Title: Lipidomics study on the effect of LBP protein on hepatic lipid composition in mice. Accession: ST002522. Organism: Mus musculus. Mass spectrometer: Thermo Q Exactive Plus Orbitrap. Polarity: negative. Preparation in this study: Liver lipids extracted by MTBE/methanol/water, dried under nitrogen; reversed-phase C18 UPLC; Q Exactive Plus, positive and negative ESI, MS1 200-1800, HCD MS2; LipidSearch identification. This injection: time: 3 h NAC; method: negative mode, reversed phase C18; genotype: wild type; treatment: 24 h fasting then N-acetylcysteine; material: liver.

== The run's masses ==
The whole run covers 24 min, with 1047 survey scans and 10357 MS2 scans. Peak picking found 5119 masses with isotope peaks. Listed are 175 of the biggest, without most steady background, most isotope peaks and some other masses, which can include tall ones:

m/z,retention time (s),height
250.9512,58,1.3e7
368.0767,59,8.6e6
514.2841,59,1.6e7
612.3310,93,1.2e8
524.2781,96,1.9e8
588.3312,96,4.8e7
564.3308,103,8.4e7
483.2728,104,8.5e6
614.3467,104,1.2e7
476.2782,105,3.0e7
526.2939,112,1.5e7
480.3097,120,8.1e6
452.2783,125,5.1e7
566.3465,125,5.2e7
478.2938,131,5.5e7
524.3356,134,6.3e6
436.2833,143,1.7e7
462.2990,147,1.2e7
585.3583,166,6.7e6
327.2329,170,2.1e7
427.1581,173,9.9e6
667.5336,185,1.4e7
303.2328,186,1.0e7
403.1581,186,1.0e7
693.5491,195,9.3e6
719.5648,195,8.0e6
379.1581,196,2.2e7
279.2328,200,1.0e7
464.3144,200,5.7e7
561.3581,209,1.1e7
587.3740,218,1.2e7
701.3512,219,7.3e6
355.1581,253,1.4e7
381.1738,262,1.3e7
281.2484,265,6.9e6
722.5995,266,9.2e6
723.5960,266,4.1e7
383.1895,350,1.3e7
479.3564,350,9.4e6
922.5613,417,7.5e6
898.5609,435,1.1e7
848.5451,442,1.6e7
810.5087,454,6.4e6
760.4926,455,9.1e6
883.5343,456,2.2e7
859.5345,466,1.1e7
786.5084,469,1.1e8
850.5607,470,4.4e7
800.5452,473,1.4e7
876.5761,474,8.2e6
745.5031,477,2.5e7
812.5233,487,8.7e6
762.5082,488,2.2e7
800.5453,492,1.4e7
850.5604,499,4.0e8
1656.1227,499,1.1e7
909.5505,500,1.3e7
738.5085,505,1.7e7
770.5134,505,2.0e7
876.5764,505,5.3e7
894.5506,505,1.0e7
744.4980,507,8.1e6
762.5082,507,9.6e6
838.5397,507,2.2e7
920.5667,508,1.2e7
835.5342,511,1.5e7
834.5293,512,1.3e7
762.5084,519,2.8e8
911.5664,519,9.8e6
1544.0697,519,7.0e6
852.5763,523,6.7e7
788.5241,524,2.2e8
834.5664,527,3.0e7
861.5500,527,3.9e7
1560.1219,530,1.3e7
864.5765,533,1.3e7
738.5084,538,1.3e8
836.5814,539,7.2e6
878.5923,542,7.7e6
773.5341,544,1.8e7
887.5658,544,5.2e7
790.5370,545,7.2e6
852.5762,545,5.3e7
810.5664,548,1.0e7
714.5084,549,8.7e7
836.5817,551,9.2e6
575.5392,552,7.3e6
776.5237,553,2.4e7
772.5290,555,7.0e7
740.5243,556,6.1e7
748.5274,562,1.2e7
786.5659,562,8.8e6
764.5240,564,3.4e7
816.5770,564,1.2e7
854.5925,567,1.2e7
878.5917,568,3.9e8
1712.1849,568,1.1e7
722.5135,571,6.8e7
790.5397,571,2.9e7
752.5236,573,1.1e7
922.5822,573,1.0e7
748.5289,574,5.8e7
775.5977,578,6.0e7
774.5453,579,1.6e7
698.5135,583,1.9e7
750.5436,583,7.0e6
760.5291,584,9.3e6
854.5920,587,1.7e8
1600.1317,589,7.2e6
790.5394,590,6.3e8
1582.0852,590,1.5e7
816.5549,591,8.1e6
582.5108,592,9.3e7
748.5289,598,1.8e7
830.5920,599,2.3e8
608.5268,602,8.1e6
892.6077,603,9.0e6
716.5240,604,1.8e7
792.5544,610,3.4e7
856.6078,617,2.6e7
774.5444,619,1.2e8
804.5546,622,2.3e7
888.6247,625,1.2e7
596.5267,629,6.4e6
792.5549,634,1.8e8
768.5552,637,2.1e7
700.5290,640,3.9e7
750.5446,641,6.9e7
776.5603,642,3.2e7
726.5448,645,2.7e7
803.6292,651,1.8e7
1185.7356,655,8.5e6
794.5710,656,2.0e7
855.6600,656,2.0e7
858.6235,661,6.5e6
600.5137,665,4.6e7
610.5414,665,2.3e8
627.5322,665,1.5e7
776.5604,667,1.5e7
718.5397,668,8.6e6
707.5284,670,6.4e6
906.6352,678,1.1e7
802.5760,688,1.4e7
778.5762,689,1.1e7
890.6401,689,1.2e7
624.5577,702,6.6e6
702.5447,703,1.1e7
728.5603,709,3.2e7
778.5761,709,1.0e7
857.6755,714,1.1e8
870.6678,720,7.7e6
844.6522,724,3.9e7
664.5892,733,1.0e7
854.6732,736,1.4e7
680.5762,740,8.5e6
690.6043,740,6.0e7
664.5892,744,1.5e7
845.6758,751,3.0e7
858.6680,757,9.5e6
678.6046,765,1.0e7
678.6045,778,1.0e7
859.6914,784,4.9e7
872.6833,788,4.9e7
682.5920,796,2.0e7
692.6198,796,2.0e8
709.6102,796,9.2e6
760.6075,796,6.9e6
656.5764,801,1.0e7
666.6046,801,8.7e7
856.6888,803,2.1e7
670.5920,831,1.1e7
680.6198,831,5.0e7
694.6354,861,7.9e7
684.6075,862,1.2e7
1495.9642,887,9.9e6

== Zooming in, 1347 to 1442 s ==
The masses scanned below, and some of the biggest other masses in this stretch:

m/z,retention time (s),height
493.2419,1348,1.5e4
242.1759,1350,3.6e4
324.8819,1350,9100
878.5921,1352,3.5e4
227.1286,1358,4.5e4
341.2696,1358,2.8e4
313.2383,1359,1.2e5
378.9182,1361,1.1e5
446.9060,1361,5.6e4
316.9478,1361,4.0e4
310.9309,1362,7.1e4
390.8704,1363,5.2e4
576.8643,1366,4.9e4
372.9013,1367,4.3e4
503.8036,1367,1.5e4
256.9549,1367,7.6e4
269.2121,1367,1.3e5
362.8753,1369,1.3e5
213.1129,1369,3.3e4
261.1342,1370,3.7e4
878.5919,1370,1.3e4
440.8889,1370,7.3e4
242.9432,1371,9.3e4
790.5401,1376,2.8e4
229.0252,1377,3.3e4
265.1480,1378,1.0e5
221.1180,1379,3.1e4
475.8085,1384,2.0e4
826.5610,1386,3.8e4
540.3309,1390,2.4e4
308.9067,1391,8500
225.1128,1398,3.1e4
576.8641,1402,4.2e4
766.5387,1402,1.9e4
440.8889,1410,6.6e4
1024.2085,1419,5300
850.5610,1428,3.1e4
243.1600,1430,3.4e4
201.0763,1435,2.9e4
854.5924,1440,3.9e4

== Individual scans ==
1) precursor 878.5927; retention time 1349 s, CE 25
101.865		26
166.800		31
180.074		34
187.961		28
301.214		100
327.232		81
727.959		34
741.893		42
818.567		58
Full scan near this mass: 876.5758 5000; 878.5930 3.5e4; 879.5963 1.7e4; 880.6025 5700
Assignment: Ion formula probably C49H85NO10P-. Some main peaks are unassigned, so the spectrum may be mixed.

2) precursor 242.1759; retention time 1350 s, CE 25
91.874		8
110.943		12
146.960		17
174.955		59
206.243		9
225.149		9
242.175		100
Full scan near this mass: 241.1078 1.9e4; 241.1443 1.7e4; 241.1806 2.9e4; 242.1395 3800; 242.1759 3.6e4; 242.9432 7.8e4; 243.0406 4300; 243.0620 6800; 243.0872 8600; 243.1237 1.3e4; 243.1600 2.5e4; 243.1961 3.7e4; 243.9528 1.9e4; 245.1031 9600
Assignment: Ion formula probably C13H24NO3-. The call may need more than this one scan.

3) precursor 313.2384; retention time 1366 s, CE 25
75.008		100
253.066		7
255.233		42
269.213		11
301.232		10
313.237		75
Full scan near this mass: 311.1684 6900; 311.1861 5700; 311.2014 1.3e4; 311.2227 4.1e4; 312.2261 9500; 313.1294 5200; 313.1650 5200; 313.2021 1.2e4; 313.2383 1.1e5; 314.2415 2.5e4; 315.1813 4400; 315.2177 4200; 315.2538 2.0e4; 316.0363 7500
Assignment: C18H33O4-; most likely C18H34O4 as [M-H]-. No structure assigned.

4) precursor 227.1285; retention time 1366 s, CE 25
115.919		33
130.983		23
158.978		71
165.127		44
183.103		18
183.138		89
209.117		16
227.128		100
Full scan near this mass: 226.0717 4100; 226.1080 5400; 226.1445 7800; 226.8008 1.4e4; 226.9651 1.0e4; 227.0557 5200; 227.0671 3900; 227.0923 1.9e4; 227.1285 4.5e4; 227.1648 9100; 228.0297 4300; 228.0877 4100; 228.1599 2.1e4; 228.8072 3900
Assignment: A weak lead: FA 12:2;O2, C12H20O4, [M-H]-. The spectrum may be mixed.

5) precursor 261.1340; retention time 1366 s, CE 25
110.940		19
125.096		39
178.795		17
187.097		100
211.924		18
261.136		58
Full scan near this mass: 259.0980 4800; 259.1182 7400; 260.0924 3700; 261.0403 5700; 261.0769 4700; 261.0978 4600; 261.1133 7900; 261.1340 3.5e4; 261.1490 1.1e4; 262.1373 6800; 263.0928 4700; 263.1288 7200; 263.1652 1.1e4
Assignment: Ion formula C12H21O6-; adduct and structure open. Estimated probability 0.94.
Annotated peaks: 125.096 = C8H13O- | 187.097 = C9H15O4- (C3H6O2 lost) | 261.136 = C12H21O6- precursor

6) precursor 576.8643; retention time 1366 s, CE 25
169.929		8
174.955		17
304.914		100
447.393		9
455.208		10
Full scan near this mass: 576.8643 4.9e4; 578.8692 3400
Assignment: Likely inorganic or metal-containing ion. Estimated probability 0.65.

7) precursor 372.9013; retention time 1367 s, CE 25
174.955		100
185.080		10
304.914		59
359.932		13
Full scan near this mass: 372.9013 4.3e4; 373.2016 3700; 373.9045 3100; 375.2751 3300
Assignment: Likely inorganic or metal-containing ion. Estimated probability 0.65.

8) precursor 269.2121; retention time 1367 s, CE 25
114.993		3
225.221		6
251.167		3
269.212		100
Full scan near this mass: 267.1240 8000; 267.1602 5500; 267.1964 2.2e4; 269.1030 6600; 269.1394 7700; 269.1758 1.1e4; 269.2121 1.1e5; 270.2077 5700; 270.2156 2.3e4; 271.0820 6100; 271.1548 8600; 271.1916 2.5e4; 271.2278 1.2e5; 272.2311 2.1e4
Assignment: Ion formula C16H29O3-; adduct and structure open. This scan alone may not settle the call.

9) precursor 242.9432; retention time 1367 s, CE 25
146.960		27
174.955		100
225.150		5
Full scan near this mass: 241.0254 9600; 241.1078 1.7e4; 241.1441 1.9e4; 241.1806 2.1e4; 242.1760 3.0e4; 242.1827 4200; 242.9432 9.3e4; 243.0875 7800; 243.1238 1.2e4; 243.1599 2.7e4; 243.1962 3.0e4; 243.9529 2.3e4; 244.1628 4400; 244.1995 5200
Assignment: Likely inorganic or metal-containing ion. This scan alone may not settle the call. Estimated probability 0.78.

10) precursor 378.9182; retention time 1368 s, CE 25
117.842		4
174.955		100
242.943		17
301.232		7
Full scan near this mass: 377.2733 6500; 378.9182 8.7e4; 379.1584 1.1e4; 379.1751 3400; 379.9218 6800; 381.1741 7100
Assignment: Likely inorganic or metal-containing ion. This scan alone may not settle the call. Estimated probability 0.78.

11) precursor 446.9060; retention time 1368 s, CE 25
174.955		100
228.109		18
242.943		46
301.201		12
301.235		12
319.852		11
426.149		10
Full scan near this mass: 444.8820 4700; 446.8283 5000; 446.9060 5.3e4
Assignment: Likely inorganic or metal-containing ion. This scan alone may not settle the call. Estimated probability 0.78.

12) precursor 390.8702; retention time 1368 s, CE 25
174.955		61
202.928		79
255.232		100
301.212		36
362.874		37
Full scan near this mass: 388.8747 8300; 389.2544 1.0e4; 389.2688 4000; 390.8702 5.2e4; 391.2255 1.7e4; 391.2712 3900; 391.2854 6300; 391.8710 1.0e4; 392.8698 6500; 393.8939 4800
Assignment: Likely inorganic or metal-containing ion. Estimated probability 0.80.

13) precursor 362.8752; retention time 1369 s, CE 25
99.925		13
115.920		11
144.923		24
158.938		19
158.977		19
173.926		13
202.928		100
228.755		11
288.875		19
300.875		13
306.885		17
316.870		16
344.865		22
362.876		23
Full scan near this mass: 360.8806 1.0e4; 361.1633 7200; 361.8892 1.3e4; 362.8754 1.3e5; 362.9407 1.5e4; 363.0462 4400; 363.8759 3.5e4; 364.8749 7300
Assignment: Likely inorganic or metal-containing ion. Estimated probability 0.80.

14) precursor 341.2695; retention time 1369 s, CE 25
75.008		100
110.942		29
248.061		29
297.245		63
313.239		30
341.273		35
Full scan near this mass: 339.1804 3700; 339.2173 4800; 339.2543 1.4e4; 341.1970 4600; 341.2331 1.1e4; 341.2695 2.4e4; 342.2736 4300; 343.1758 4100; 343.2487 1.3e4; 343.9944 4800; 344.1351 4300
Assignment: Ion formula probably C20H37O4-. This scan alone may not settle the call.

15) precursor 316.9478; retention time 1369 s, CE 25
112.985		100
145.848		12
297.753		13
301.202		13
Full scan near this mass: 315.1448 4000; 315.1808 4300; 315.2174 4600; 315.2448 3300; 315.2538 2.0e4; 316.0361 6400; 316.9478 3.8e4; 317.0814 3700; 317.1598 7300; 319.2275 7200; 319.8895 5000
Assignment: Likely inorganic or metal-containing ion. Estimated probability 0.65.

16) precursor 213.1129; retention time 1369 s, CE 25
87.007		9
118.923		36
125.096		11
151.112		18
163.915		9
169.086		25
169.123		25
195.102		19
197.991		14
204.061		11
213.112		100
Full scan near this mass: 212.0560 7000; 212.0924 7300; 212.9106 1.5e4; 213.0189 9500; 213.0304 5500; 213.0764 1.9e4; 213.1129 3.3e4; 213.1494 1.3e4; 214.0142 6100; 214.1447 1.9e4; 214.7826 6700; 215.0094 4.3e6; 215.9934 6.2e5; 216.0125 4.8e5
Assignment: Ion formula probably C11H17O4-. Estimated probability 0.80. The spectrum may be mixed.
Annotated peaks: 125.096 = C8H13O- (C3H4O3 lost) | 151.112 = C10H15O- (CH2O3 lost) | 169.086 = C9H13O3- (C2H4O lost) | 169.123 = C10H17O2- (CO2 lost) | 195.102 = C11H15O3- (H2O lost) | 213.112 = C11H17O4- precursor

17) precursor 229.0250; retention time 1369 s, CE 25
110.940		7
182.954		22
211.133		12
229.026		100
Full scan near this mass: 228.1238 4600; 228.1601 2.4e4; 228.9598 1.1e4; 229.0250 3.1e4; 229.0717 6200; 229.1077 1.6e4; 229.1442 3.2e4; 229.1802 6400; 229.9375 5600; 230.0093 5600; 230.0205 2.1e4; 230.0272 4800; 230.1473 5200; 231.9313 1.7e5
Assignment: Likely inorganic or metal-containing ion. This scan alone may not settle the call. Estimated probability 0.78. The spectrum may be mixed.

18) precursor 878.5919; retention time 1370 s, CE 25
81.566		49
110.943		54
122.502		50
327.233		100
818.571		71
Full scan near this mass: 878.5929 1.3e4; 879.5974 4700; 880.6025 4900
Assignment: Ion formula probably C49H85NO10P-. Estimated probability 0.76. Likely class: Glycerophospholipids.
Annotated peaks: 327.233 = C22H31O2- | 818.571 = C47H81NO8P- (C2H4O2 lost)

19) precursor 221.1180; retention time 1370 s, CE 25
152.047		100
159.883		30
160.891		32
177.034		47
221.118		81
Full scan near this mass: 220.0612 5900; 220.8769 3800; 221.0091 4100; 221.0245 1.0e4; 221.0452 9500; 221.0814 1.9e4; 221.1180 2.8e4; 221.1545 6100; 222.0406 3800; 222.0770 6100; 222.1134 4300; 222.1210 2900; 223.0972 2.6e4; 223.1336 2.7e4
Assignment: Ion formula probably C13H17O3-. The spectrum may be mixed.

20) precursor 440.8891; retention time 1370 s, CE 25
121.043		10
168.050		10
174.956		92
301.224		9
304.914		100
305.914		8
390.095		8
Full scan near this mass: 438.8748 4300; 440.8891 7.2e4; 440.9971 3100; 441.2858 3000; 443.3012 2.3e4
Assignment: Likely inorganic or metal-containing ion. Estimated probability 0.65.

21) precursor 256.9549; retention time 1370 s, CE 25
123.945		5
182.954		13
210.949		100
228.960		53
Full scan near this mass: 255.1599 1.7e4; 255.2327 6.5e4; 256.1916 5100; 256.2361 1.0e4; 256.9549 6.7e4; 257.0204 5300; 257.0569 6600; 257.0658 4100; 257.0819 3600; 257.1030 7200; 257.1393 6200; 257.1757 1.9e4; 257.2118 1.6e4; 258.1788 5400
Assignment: Likely inorganic or metal-containing ion. Estimated probability 0.80. The spectrum may be mixed.

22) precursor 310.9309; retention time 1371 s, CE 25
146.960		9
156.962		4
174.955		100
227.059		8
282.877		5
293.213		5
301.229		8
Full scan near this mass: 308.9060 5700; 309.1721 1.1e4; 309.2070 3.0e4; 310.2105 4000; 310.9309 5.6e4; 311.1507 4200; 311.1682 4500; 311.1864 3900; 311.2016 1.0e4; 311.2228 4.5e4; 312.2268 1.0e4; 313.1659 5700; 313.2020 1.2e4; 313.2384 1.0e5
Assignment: Likely inorganic or metal-containing ion. Estimated probability 0.80. The spectrum may be mixed.

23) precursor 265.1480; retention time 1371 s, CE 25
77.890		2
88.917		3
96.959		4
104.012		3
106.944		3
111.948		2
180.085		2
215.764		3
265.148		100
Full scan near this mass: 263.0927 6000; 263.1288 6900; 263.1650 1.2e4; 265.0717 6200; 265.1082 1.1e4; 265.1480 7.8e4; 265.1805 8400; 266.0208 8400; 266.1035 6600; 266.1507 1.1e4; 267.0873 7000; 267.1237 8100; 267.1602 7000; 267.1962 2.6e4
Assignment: Ion formula probably C12H25O4S-. This scan alone may not settle the call.

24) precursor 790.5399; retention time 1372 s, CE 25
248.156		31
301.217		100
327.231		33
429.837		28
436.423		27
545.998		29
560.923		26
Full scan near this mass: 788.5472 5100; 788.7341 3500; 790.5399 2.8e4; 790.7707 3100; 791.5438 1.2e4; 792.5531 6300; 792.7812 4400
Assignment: Likely the lipid PE 40:6 (C45H78NO8P, [M-H]-).

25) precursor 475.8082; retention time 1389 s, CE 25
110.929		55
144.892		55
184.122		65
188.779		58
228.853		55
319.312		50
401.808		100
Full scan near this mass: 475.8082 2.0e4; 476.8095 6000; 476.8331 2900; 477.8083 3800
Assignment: Likely inorganic or metal-containing ion. Estimated probability 0.65.

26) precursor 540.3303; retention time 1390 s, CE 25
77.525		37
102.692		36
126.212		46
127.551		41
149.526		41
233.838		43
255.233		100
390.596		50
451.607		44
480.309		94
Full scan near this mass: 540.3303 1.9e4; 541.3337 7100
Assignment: A weak lead: LPC 16:0, C24H50NO7P, [M+HCOO]-. Some main peaks are unassigned, so the spectrum may be mixed.

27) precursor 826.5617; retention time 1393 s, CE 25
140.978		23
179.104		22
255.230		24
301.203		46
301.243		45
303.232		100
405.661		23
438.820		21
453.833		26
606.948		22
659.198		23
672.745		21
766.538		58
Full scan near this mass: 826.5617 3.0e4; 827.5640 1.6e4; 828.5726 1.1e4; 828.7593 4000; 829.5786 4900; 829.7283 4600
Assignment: Ion formula probably C45H81NO10P-.

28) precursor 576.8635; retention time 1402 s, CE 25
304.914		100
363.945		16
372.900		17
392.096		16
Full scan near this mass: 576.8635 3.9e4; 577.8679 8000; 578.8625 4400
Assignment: Likely inorganic or metal-containing ion. Estimated probability 0.65.

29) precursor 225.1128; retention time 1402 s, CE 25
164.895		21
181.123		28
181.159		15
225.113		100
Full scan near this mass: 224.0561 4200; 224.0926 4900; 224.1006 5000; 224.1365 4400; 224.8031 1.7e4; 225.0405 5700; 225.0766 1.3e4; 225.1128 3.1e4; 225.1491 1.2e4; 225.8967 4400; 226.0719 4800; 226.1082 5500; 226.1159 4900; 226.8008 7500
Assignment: Ion formula probably C12H17O4-. The spectrum may be mixed.

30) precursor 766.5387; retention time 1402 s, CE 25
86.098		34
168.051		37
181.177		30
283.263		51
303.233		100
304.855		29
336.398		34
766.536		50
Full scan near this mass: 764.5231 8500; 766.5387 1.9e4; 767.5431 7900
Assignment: Likely the lipid PE 38:4 (C43H78NO8P, [M-H]-).

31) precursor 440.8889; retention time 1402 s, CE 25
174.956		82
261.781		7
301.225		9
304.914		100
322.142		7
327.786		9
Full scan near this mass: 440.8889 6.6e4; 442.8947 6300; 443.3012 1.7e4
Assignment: Likely inorganic or metal-containing ion. This scan alone may not settle the call. Estimated probability 0.78.

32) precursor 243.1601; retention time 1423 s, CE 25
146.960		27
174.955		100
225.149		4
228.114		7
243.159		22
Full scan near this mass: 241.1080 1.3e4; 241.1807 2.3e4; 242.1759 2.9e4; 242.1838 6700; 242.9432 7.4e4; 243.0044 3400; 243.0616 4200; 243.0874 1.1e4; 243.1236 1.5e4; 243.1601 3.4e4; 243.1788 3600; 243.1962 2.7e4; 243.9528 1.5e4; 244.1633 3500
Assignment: Ion formula probably C13H23O4-. Some main peaks are unassigned, so the spectrum may be mixed. The spectrum may be mixed.

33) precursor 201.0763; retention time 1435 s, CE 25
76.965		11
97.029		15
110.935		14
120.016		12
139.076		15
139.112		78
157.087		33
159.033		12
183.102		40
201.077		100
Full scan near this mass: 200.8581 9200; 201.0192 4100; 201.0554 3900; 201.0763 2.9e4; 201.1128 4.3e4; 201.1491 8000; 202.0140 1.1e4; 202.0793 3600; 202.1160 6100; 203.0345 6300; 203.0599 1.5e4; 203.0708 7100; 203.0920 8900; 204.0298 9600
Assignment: Precursor loses CO2 to 157.087. The spectrum may be mixed.

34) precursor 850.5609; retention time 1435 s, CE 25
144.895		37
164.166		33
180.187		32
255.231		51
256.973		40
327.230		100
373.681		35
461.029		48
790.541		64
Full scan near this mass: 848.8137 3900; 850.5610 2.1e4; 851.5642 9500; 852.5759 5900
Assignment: Ion formula probably C47H81NO10P-.

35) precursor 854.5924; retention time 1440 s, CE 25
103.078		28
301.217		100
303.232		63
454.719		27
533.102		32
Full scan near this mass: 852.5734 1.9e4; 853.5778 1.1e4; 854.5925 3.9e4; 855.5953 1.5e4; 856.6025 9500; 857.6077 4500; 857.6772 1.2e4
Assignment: C47H85NO10P-; most likely C46H84NO8P as [M+HCOO]-. No structure assigned. Estimated probability 0.81. Likely class: Glycerophospholipids.
Annotated peaks: 301.217 = C20H29O2- | 303.232 = C20H31O2-

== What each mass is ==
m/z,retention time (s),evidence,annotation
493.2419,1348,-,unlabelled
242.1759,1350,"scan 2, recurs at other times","tentatively C13H24NO3- (perhaps background, or a peak's tail)"
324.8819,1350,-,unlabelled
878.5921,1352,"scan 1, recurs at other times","tentatively C49H85NO10P- (the spectrum may be mixed) (perhaps background, or a peak's tail)"
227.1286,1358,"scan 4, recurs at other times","tentatively FA 12:2;O2, C12H20O4 [M-H]- (the spectrum may be mixed) (perhaps background, or a peak's tail)"
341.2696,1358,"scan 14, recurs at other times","tentatively C20H37O4- (perhaps background, or a peak's tail)"
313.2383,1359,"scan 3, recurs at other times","probably C18H34O4 [M-H]- (perhaps background, or a peak's tail)"
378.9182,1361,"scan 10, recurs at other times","probably an inorganic or metal-containing ion (perhaps background, or a peak's tail)"
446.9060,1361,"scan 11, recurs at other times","probably an inorganic or metal-containing ion (perhaps background, or a peak's tail)"
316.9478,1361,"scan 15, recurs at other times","probably an inorganic or metal-containing ion (perhaps background, or a peak's tail)"
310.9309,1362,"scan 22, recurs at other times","probably an inorganic or metal-containing ion (perhaps background, or a peak's tail)"
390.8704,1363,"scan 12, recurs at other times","probably an inorganic or metal-containing ion (perhaps background, or a peak's tail)"
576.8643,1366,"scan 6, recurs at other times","probably an inorganic or metal-containing ion (perhaps background, or a peak's tail)"
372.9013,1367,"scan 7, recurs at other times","probably an inorganic or metal-containing ion (perhaps background, or a peak's tail)"
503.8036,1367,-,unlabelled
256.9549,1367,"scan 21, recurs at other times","probably an inorganic or metal-containing ion (perhaps background, or a peak's tail)"
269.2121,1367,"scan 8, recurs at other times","probably C16H29O3- (perhaps background, or a peak's tail)"
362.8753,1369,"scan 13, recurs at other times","probably an inorganic or metal-containing ion (perhaps background, or a peak's tail)"
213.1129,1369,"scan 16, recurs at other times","tentatively C11H17O4- (the spectrum may be mixed) (perhaps background, or a peak's tail)"
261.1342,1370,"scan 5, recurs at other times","C12H21O6- (perhaps background, or a peak's tail)"
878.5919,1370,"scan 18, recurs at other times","tentatively C49H85NO10P- (perhaps background, or a peak's tail)"
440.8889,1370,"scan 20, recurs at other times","probably an inorganic or metal-containing ion (perhaps background, or a peak's tail)"
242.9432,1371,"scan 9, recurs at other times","probably an inorganic or metal-containing ion (perhaps background, or a peak's tail)"
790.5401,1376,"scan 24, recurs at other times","likely PE 40:6, C45H78NO8P [M-H]- (perhaps background, or a peak's tail)"
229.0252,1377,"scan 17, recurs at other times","probably an inorganic or metal-containing ion (perhaps background, or a peak's tail)"
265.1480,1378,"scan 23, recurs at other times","tentatively C12H25O4S- (perhaps background, or a peak's tail)"
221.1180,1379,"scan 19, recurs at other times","tentatively C13H17O3- (the spectrum may be mixed) (perhaps background, or a peak's tail)"
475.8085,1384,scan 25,probably an inorganic or metal-containing ion
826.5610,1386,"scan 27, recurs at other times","tentatively C45H81NO10P- (perhaps background, or a peak's tail)"
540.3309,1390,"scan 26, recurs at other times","tentatively LPC 16:0, C24H50NO7P [M+HCOO]- (the spectrum may be mixed) (perhaps background, or a peak's tail)"
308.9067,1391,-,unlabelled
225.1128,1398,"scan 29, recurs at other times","tentatively C12H17O4- (the spectrum may be mixed) (perhaps background, or a peak's tail)"
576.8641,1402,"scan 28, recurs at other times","probably an inorganic or metal-containing ion (perhaps background, or a peak's tail)"
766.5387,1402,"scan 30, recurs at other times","likely PE 38:4, C43H78NO8P [M-H]- (perhaps background, or a peak's tail)"
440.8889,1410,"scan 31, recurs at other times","probably an inorganic or metal-containing ion (perhaps background, or a peak's tail)"
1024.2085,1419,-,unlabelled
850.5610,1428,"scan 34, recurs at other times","tentatively C47H81NO10P- (perhaps background, or a peak's tail)"
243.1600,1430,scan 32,tentatively C13H23O4- (the spectrum may be mixed)
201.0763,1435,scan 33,unlabelled
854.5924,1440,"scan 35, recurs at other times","probably C46H84NO8P [M+HCOO]- (perhaps background, or a peak's tail)"